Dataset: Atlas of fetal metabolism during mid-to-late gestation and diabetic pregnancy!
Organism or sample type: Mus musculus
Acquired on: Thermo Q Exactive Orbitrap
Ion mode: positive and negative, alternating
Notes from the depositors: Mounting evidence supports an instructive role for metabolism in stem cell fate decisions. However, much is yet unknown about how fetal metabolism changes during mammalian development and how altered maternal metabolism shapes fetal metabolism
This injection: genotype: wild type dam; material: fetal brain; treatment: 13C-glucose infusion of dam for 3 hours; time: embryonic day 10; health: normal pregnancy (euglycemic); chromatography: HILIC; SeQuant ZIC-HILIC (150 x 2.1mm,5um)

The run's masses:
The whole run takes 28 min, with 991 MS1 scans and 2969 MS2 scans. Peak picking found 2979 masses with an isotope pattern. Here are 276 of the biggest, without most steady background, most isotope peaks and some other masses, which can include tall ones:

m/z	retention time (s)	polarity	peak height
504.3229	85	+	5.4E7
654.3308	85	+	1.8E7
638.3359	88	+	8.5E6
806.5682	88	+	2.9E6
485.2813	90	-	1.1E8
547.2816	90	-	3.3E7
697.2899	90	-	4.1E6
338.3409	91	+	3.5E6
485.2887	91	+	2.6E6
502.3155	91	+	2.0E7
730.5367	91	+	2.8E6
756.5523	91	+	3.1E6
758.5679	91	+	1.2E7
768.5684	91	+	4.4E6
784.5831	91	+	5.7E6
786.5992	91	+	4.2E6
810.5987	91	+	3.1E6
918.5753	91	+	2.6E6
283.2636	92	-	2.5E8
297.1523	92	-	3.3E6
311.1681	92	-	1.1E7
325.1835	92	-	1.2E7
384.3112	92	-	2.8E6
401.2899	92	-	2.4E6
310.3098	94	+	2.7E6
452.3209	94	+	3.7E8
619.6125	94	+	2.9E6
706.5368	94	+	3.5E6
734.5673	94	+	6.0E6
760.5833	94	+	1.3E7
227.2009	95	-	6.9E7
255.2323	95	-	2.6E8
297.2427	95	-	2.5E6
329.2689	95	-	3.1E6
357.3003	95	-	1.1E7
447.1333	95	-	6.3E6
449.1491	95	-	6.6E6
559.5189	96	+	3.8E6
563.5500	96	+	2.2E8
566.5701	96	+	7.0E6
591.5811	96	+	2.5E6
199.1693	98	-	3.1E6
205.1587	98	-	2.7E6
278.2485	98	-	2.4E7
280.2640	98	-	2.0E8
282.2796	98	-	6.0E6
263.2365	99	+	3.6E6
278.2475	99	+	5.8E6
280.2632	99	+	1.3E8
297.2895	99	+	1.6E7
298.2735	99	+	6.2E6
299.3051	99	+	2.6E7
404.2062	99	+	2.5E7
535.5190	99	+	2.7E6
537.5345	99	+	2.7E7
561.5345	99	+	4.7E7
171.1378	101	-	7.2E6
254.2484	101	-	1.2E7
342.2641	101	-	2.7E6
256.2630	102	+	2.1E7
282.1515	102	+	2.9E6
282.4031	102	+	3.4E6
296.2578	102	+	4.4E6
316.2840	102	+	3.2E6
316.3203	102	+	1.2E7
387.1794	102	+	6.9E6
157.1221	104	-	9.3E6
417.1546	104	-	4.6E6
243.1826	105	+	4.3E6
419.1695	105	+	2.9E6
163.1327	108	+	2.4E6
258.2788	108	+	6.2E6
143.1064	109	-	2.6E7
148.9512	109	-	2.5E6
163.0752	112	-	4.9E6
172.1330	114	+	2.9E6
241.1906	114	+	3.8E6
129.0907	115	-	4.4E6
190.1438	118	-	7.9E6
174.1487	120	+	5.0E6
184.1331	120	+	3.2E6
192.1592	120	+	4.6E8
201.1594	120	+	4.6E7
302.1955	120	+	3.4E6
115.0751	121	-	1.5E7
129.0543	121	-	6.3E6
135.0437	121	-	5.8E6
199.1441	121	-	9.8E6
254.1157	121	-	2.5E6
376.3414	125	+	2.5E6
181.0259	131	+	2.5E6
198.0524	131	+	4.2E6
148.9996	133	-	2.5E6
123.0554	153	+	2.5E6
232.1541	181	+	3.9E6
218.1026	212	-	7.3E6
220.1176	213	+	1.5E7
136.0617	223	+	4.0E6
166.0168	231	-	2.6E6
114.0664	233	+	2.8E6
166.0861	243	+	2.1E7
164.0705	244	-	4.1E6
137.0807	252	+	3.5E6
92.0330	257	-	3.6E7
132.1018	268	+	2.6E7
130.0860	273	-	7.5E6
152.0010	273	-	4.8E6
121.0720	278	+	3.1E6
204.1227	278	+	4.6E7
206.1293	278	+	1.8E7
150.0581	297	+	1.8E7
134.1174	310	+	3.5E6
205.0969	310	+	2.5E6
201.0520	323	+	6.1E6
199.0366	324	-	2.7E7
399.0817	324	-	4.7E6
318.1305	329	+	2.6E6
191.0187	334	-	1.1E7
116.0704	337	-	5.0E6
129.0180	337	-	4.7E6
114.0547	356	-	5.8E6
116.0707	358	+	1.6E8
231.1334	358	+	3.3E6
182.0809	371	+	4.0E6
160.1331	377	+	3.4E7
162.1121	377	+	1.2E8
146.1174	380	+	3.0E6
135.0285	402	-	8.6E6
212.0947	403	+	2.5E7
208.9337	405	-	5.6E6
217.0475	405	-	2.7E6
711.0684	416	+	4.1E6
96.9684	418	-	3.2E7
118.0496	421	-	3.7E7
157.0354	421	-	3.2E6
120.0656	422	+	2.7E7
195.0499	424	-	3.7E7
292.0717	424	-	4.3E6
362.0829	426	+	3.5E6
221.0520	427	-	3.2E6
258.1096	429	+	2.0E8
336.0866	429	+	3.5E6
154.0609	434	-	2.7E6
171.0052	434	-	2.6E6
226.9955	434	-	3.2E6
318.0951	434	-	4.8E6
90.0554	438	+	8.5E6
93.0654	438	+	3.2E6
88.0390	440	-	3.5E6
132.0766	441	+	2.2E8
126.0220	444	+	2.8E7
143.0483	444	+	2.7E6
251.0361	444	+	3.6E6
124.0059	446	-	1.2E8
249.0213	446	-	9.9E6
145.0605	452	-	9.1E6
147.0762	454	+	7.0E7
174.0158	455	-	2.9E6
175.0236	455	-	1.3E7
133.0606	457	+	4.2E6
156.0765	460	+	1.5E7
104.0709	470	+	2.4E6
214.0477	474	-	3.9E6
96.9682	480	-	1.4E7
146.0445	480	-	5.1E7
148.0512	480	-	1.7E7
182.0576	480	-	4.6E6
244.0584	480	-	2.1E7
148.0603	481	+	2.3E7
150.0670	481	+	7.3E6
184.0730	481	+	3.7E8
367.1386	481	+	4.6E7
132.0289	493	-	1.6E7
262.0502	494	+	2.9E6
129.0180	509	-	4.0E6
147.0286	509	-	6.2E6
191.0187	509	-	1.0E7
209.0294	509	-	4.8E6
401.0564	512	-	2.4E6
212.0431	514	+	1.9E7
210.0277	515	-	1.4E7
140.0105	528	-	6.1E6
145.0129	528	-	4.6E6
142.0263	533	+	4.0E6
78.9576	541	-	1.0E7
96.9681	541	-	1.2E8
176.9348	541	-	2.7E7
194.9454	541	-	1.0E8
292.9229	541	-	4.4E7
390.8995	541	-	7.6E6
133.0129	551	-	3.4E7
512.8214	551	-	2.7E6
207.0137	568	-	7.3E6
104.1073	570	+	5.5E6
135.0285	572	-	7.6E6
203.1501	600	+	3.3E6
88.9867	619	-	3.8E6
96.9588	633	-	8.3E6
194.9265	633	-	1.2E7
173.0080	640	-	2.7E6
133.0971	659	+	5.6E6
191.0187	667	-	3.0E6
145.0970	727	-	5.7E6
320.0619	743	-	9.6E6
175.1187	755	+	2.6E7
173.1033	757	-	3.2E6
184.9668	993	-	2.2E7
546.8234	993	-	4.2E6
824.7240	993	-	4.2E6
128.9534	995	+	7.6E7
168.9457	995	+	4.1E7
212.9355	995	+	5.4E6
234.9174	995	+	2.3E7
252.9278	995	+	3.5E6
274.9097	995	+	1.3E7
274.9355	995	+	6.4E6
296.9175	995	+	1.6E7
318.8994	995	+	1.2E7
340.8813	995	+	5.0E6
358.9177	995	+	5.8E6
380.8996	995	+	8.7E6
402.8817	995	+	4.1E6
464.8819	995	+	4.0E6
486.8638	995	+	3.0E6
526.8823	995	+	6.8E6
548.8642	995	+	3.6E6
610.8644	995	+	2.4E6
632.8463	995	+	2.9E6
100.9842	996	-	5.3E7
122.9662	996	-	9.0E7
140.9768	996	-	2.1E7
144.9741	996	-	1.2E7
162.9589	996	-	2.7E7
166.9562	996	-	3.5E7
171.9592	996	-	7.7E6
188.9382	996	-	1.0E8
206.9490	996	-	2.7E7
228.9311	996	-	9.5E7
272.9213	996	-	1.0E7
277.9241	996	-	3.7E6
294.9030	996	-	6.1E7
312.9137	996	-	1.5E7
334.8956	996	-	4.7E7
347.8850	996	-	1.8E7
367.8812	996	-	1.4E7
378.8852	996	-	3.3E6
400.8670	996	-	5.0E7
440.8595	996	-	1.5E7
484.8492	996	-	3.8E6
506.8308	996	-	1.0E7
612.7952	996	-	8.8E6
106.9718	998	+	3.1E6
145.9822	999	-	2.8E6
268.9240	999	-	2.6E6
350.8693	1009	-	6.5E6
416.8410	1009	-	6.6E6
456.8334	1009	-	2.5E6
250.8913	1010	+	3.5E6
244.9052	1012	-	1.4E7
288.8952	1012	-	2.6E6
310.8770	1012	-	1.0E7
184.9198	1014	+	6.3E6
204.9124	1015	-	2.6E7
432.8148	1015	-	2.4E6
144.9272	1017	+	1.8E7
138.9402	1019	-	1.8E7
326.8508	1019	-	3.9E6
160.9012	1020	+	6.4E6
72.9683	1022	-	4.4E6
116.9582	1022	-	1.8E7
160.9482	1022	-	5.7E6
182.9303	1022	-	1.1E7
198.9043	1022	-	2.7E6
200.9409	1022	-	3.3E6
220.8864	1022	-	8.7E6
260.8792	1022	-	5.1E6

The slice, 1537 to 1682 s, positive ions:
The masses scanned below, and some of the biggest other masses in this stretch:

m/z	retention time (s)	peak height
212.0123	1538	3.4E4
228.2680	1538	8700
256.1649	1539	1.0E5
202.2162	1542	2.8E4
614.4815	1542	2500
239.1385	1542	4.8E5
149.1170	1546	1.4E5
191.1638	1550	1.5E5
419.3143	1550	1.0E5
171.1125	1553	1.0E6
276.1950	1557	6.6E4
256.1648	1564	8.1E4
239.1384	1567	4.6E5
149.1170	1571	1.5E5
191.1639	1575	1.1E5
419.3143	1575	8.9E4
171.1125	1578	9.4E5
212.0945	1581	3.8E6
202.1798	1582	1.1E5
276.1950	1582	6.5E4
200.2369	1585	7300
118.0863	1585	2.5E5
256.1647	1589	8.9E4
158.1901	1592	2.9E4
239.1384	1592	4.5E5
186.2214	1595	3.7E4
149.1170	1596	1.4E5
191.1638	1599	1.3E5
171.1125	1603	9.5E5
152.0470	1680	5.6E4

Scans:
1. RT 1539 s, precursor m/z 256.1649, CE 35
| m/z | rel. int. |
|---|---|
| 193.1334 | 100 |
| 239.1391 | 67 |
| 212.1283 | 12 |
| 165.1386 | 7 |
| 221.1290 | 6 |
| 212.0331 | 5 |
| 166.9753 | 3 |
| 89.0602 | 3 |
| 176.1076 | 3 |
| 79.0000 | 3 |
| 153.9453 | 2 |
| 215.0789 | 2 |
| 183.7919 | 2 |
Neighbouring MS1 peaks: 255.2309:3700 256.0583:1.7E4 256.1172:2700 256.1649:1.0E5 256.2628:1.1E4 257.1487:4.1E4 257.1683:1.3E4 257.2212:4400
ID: Likely formula C12H18N2O3 ([M+NH4]+, ion C12H22N3O3+).
Fragment ions:
239.1391 C12H19N2O3+ loss of NH3
221.1290 C12H17N2O2+ loss of H2O + NH3
212.1283 C11H18NO3+ loss of CH4N2
193.1334 C11H17N2O+ loss of CH5NO2
165.1386 C10H17N2+ loss of C2H5NO3

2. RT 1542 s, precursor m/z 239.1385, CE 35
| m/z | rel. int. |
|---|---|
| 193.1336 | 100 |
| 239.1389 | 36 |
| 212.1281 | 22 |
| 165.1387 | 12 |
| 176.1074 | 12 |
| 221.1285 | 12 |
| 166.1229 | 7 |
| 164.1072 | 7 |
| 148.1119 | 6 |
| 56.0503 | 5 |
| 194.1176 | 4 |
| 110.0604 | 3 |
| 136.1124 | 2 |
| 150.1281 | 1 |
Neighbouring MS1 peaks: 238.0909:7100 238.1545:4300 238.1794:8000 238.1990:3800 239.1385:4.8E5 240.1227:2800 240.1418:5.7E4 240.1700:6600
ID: Composition C12H19N2O3+; not identified further. Likely class: Carboxylic acids and derivatives.
Fragment ions:
239.1389 C12H19N2O3+ precursor
221.1285 C12H17N2O2+ loss of H2O
212.1281 C11H18NO3+ loss of HCN
194.1176 C11H16NO2+ loss of CH3NO
193.1336 C11H17N2O+ loss of CH2O2
176.1074 C11H14NO+ loss of CH5NO2
166.1229 C10H16NO+ loss of C2H3NO2
165.1387 C10H17N2+ loss of C2H2O3
164.1072 C10H14NO+ loss of C2H5NO2
148.1119 C10H14N+ loss of C2H5NO3
56.0503 C3H6N+ loss of C9H13NO3

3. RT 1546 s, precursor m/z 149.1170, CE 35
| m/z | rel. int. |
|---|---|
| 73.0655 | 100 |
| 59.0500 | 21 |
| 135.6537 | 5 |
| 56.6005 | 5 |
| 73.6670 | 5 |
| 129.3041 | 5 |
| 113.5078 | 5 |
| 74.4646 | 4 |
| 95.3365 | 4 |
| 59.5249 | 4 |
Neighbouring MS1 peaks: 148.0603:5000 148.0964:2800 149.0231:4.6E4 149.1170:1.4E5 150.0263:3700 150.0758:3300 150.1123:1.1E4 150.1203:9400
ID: Likely formula C7H16O3 ([M+H]+, ion C7H17O3+). Likely class: Organooxygen compounds.
Possible structures for C7H16O3 [M+H]+ (probability):
1-(1-methoxypropan-2-yloxy)propan-2-ol, COCC(C)OCC(C)O (21%)
2-(2-methoxypropoxy)propan-1-ol, COC(C)COC(C)CO (3%)
none of these (76%)
Fragment ions:
73.0655 C4H9O+ loss of C3H8O2
59.0500 C3H7O+ loss of C4H10O2

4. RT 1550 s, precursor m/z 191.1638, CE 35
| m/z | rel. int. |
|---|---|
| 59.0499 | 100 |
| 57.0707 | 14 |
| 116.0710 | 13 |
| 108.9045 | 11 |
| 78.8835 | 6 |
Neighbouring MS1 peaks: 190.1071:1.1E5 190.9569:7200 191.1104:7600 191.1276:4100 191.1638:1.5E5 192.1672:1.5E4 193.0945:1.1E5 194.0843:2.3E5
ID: Likely formula C10H22O3 ([M+H]+, ion C10H23O3+). Likely class: Organooxygen compounds.
Possible structures for C10H22O3 [M+H]+ (probability):
1-(1-butoxypropan-2-yloxy)propan-2-ol, CCCCOCC(C)OCC(C)O (19%)
2-(2-butoxypropoxy)propan-1-ol, CCCCOC(C)COC(C)CO (3%)
none of these (78%)
Fragment ions:
59.0499 C3H7O+ loss of C7H16O2
57.0707 C4H9+ loss of C6H14O3

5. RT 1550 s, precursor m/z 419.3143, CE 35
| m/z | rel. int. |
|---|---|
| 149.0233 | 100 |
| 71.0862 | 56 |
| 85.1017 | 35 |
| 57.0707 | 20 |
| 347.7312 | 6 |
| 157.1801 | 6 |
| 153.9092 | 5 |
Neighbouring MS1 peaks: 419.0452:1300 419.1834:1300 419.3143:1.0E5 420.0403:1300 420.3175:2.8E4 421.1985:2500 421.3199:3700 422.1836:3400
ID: Precursor ion composition C26H43O4+; no structure assigned.
Fragment ions:
149.0233 C8H5O3+
85.1017 C6H13+
71.0862 C5H11+
57.0707 C4H9+

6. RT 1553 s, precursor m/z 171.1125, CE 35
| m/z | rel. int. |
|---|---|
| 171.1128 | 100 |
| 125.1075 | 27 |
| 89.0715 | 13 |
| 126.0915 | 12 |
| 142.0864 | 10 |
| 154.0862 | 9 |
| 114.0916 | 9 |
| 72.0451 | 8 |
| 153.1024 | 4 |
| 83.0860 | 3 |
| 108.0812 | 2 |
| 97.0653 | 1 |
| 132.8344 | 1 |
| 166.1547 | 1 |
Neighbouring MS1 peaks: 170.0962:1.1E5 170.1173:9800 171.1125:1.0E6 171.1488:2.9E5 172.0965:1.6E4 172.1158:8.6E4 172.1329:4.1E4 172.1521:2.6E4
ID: Composition C8H15N2O2+; not identified further.
Possible structures for C8H14N2O2 [M+H]+ (probability):
1,5-diazecane-2,6-dione, O=C1CCCCNC(=O)CCN1 (10%)
none of these (90%)
Fragment ions:
171.1128 C8H15N2O2+ precursor
154.0862 C8H12NO2+ loss of NH3
153.1024 C8H13N2O+ loss of H2O
142.0864 C7H12NO2+ loss of CH3N
126.0915 C7H12NO+ loss of CH3NO
125.1075 C7H13N2+ loss of CH2O2
114.0916 C6H12NO+ loss of C2H3NO
108.0812 C7H10N+ loss of CH5NO2
89.0715 C3H9N2O+ loss of C5H6O
83.0860 C6H11+ loss of C2H4N2O2
72.0451 C3H6NO+ loss of C5H9NO

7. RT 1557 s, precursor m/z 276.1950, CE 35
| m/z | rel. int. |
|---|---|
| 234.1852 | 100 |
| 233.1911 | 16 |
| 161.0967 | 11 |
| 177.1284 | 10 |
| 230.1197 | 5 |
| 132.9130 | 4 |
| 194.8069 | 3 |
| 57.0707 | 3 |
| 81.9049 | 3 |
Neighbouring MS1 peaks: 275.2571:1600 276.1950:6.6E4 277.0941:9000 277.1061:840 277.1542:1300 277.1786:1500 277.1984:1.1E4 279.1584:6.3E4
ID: Composition C17H26NO2+; not identified further.
Fragment ions:
234.1852 C15H24NO+ loss of C2H2O
233.1911 C16H25O+ loss of HNCO
177.1284 C12H17O+ loss of C5H9NO
161.0967 C11H13O+ loss of C6H13NO

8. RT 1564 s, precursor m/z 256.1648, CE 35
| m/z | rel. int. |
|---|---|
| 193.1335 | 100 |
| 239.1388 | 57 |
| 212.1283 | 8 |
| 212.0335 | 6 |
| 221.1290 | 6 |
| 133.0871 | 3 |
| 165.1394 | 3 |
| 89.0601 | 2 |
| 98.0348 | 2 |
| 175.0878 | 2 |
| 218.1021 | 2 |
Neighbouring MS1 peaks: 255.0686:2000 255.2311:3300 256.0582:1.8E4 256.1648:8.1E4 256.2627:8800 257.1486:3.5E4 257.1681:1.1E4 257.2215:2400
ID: Likely formula C12H18N2O3 ([M+NH4]+, ion C12H22N3O3+).
Fragment ions:
239.1388 C12H19N2O3+ loss of NH3
221.1290 C12H17N2O2+ loss of H2O + NH3
212.1283 C11H18NO3+ loss of CH4N2
193.1335 C11H17N2O+ loss of CH5NO2

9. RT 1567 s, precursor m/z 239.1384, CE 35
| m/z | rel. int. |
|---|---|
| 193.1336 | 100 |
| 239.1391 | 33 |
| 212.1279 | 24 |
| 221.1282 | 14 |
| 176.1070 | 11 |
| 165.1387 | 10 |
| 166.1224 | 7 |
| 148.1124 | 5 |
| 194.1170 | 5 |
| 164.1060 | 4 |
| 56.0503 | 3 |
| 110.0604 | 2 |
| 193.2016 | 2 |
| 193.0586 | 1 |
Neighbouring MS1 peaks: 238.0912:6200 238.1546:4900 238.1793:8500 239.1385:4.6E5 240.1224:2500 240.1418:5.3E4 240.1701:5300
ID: Composition C12H19N2O3+; not identified further. Likely class: Carboxylic acids and derivatives.
Fragment ions:
239.1391 C12H19N2O3+ precursor
221.1282 C12H17N2O2+ loss of H2O
212.1279 C11H18NO3+ loss of HCN
194.1170 C11H16NO2+ loss of CH3NO
193.1336 C11H17N2O+ loss of CH2O2
176.1070 C11H14NO+ loss of CH5NO2
166.1224 C10H16NO+ loss of C2H3NO2
165.1387 C10H17N2+ loss of C2H2O3
148.1124 C10H14N+ loss of C2H5NO3

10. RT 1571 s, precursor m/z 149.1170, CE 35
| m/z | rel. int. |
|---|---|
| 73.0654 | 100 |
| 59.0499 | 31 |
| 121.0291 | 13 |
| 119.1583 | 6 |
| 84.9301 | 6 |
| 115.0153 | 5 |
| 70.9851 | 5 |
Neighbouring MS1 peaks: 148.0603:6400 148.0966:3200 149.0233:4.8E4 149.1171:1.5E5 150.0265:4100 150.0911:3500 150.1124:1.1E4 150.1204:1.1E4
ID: Likely formula C7H16O3 ([M+H]+, ion C7H17O3+). Likely class: Organooxygen compounds.
Possible structures for C7H16O3 [M+H]+ (probability):
1-(1-methoxypropan-2-yloxy)propan-2-ol, COCC(C)OCC(C)O (21%)
2-(2-methoxypropoxy)propan-1-ol, COC(C)COC(C)CO (3%)
none of these (76%)
Fragment ions:
73.0654 C4H9O+ loss of C3H8O2
59.0499 C3H7O+ loss of C4H10O2

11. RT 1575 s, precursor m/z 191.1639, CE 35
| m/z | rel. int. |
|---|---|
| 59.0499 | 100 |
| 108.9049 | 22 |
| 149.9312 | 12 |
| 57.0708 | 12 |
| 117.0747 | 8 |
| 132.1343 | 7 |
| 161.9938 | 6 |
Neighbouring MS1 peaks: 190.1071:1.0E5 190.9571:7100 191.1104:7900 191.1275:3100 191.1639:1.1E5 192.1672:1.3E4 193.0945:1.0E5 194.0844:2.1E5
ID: Likely formula C10H22O3 ([M+H]+, ion C10H23O3+).
Possible structures for C10H22O3 [M+H]+ (probability):
1-(1-butoxypropan-2-yloxy)propan-2-ol, CCCCOCC(C)OCC(C)O (19%)
2-(2-butoxypropoxy)propan-1-ol, CCCCOC(C)COC(C)CO (3%)
none of these (78%)
Fragment ions:
59.0499 C3H7O+ loss of C7H16O2
57.0708 C4H9+ loss of C6H14O3

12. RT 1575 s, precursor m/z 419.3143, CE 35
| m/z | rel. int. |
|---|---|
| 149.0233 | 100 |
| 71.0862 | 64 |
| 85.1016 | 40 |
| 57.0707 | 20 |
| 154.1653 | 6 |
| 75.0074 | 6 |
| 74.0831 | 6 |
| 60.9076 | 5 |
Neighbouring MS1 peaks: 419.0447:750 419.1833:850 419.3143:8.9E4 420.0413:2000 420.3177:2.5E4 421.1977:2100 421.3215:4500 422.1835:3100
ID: Precursor ion composition C26H43O4+; no structure assigned.
Fragment ions:
149.0233 C8H5O3+
85.1016 C6H13+
75.0074 C2H3O3+
71.0862 C5H11+
57.0707 C4H9+

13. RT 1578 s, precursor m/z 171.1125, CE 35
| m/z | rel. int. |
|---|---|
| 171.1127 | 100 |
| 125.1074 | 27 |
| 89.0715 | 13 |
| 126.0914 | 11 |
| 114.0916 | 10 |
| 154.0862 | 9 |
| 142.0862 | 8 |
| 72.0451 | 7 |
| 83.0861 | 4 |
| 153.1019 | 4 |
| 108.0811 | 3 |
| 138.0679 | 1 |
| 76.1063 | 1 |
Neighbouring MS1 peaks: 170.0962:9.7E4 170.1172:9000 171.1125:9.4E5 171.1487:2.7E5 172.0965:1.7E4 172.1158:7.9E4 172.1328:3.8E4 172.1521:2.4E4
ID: Composition C8H15N2O2+; not identified further.
Possible structures for C8H14N2O2 [M+H]+ (probability):
1,5-diazecane-2,6-dione, O=C1CCCCNC(=O)CCN1 (10%)
none of these (90%)
Fragment ions:
171.1127 C8H15N2O2+ precursor
154.0862 C8H12NO2+ loss of NH3
153.1019 C8H13N2O+ loss of H2O
142.0862 C7H12NO2+ loss of CH3N
126.0914 C7H12NO+ loss of CH3NO
125.1074 C7H13N2+ loss of CH2O2
114.0916 C6H12NO+ loss of C2H3NO
108.0811 C7H10N+ loss of CH5NO2
89.0715 C3H9N2O+ loss of C5H6O
83.0861 C6H11+ loss of C2H4N2O2
72.0451 C3H6NO+ loss of C5H9NO

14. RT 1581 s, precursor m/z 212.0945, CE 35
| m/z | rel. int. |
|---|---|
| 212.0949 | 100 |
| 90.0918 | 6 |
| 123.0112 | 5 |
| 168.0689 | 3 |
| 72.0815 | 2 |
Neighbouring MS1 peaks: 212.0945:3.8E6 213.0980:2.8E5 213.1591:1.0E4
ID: Composition C7H18NO4S+; not identified further. Likely class: Organic sulfonic acids and derivatives.
Fragment ions:
212.0949 C7H18NO4S+ precursor
168.0689 C5H14NO3S+ loss of C2H4O
123.0112 C3H7O3S+ loss of C4H11NO
90.0918 C4H12NO+ loss of C3H6O3S
72.0815 C4H10N+ loss of C3H8O4S

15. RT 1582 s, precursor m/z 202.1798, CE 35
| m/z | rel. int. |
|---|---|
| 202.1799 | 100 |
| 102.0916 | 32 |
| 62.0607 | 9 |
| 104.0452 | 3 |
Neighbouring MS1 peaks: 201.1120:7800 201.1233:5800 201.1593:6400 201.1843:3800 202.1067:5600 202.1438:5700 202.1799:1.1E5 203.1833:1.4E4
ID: Composition C11H24NO2+; not identified further.
Possible structures for C11H23NO2 [M+H]+ (probability):
4-Hydroxy-1-(2-hydroxyethyl)-2,2,6,6-tetramethylpiperidine, CC1(C)CC(O)CC(C)(C)N1CCO (46%)
none of these (54%)
Fragment ions:
202.1799 C11H24NO2+ precursor
102.0916 C5H12NO+ loss of C6H12O
62.0607 C2H8NO+ loss of C9H16O

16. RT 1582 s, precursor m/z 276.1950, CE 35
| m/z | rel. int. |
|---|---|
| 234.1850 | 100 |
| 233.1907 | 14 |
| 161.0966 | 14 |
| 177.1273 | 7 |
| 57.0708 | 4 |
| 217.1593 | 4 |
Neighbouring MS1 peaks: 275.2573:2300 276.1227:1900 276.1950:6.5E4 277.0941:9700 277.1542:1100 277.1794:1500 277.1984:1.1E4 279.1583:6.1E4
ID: Composition C17H26NO2+; not identified further.
Fragment ions:
234.1850 C15H24NO+ loss of C2H2O
233.1907 C16H25O+ loss of HNCO
177.1273 C12H17O+ loss of C5H9NO
161.0966 C11H13O+ loss of C6H13NO
57.0708 C4H9+

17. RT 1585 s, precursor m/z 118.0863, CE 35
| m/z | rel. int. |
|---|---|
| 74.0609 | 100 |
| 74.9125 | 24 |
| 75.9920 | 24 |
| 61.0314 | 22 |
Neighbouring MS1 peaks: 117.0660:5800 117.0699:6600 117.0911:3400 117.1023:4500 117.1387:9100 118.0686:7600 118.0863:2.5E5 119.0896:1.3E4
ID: Composition C5H12NO2+; not identified further.
Fragment ions:
74.0609 C3H8NO+ loss of C2H4O

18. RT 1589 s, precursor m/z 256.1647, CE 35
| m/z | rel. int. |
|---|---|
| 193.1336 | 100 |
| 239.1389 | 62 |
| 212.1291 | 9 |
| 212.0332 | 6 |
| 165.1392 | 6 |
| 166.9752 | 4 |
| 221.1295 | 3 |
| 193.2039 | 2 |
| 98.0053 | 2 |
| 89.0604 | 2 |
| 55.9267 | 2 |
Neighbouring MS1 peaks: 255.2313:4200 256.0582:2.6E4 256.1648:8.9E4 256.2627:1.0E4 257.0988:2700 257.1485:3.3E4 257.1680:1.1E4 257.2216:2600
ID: Likely formula C12H18N2O3 ([M+NH4]+, ion C12H22N3O3+).
Fragment ions:
239.1389 C12H19N2O3+ loss of NH3
212.1291 C11H18NO3+ loss of CH4N2
193.1336 C11H17N2O+ loss of CH5NO2
165.1392 C10H17N2+ loss of C2H5NO3

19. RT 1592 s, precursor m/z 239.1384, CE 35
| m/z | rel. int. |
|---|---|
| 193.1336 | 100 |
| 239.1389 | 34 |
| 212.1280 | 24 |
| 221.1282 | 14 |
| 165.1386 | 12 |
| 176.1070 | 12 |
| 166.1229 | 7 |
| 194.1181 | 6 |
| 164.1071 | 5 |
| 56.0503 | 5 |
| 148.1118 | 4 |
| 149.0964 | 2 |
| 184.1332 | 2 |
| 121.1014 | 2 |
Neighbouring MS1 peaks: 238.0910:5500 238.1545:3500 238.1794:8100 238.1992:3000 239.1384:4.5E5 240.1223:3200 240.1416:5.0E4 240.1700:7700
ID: Composition C12H19N2O3+; not identified further. Likely class: Carboxylic acids and derivatives.
Fragment ions:
239.1389 C12H19N2O3+ precursor
221.1282 C12H17N2O2+ loss of H2O
212.1280 C11H18NO3+ loss of HCN
194.1181 C11H16NO2+ loss of CH3NO
193.1336 C11H17N2O+ loss of CH2O2
176.1070 C11H14NO+ loss of CH5NO2
166.1229 C10H16NO+ loss of C2H3NO2
165.1386 C10H17N2+ loss of C2H2O3
164.1071 C10H14NO+ loss of C2H5NO2
56.0503 C3H6N+ loss of C9H13NO3

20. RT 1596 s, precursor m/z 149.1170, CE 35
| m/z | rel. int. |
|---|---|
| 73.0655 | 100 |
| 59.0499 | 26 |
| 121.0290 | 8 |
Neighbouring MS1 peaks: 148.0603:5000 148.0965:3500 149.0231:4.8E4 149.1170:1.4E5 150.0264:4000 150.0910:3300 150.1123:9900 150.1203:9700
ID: Likely formula C7H16O3 ([M+H]+, ion C7H17O3+). Likely class: Organooxygen compounds.
Possible structures for C7H16O3 [M+H]+ (probability):
1-(1-methoxypropan-2-yloxy)propan-2-ol, COCC(C)OCC(C)O (21%)
2-(2-methoxypropoxy)propan-1-ol, COC(C)COC(C)CO (3%)
none of these (76%)
Fragment ions:
73.0655 C4H9O+ loss of C3H8O2
59.0499 C3H7O+ loss of C4H10O2

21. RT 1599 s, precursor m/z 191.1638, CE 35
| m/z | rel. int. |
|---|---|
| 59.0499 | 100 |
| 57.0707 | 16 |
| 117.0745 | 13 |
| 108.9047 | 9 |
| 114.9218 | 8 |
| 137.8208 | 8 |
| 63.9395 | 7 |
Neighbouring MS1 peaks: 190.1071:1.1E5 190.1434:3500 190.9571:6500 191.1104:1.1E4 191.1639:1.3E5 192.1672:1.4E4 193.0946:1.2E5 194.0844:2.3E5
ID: Likely formula C10H22O3 ([M+H]+, ion C10H23O3+). Likely class: Organooxygen compounds.
Possible structures for C10H22O3 [M+H]+ (probability):
1-(1-butoxypropan-2-yloxy)propan-2-ol, CCCCOCC(C)OCC(C)O (19%)
2-(2-butoxypropoxy)propan-1-ol, CCCCOC(C)COC(C)CO (3%)
none of these (78%)
Fragment ions:
59.0499 C3H7O+ loss of C7H16O2
57.0707 C4H9+ loss of C6H14O3

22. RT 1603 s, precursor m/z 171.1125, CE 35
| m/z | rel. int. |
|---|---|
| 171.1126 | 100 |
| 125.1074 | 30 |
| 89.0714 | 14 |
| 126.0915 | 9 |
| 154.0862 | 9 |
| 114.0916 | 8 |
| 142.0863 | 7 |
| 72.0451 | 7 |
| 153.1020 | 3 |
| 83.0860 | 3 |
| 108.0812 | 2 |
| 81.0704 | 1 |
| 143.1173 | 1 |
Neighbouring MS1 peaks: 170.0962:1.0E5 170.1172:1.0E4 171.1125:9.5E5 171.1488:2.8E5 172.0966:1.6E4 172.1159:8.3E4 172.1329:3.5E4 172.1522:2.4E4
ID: Composition C8H15N2O2+; not identified further.
Possible structures for C8H14N2O2 [M+H]+ (probability):
1,5-diazecane-2,6-dione, O=C1CCCCNC(=O)CCN1 (10%)
none of these (90%)
Fragment ions:
171.1126 C8H15N2O2+ precursor
154.0862 C8H12NO2+ loss of NH3
153.1020 C8H13N2O+ loss of H2O
142.0863 C7H12NO2+ loss of CH3N
126.0915 C7H12NO+ loss of CH3NO
125.1074 C7H13N2+ loss of CH2O2
114.0916 C6H12NO+ loss of C2H3NO
108.0812 C7H10N+ loss of CH5NO2
89.0714 C3H9N2O+ loss of C5H6O
83.0860 C6H11+ loss of C2H4N2O2
72.0451 C3H6NO+ loss of C5H9NO

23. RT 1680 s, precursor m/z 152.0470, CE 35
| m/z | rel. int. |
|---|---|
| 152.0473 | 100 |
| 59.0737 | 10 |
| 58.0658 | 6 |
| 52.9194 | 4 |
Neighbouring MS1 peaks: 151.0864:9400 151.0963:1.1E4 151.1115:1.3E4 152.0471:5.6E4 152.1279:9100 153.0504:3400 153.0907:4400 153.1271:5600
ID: Likely formula C6H11NO ([M+K]+, ion C6H11KNO+). Another ion of the same compound would help confirm this.
Fragment ions:
152.0473 C6H11KNO+ precursor
58.0658 C3H8N+ loss of C3H3KO

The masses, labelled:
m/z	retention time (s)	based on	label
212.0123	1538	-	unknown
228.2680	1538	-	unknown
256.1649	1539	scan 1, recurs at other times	probably C12H18N2O3 [M+NH4]+ (perhaps background, or a peak's tail)
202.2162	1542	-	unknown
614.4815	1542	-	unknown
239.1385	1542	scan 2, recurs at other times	C12H19N2O3+ (perhaps background, or a peak's tail)
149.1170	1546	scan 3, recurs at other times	probably C7H16O3 [M+H]+ (perhaps background, or a peak's tail)
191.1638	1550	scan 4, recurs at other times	probably C10H22O3 [M+H]+ (perhaps background, or a peak's tail)
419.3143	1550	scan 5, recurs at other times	C26H43O4+ (perhaps background, or a peak's tail)
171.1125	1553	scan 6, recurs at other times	C8H15N2O2+ (perhaps background, or a peak's tail)
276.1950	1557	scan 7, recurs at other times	C17H26NO2+ (perhaps background, or a peak's tail)
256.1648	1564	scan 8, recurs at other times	probably C12H18N2O3 [M+NH4]+ (perhaps background, or a peak's tail)
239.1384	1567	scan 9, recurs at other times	C12H19N2O3+ (perhaps background, or a peak's tail)
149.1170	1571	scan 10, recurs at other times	probably C7H16O3 [M+H]+ (perhaps background, or a peak's tail)
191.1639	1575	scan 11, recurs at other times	probably C10H22O3 [M+H]+ (perhaps background, or a peak's tail)
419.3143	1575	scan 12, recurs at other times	C26H43O4+ (perhaps background, or a peak's tail)
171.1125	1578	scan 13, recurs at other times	C8H15N2O2+ (perhaps background, or a peak's tail)
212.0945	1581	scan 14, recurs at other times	C7H18NO4S+ (perhaps background, or a peak's tail)
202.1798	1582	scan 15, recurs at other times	C11H24NO2+ (perhaps background, or a peak's tail)
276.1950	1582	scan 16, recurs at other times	C17H26NO2+ (perhaps background, or a peak's tail)
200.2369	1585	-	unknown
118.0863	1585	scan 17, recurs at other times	C5H12NO2+ (perhaps background, or a peak's tail)
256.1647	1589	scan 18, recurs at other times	probably C12H18N2O3 [M+NH4]+ (perhaps background, or a peak's tail)
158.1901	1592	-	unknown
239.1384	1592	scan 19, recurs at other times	C12H19N2O3+ (perhaps background, or a peak's tail)
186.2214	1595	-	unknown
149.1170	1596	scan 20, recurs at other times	probably C7H16O3 [M+H]+ (perhaps background, or a peak's tail)
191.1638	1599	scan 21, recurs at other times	probably C10H22O3 [M+H]+ (perhaps background, or a peak's tail)
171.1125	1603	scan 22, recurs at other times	C8H15N2O2+ (perhaps background, or a peak's tail)
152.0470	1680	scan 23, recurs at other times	probably C6H11NO [M+K]+ (perhaps background, or a peak's tail)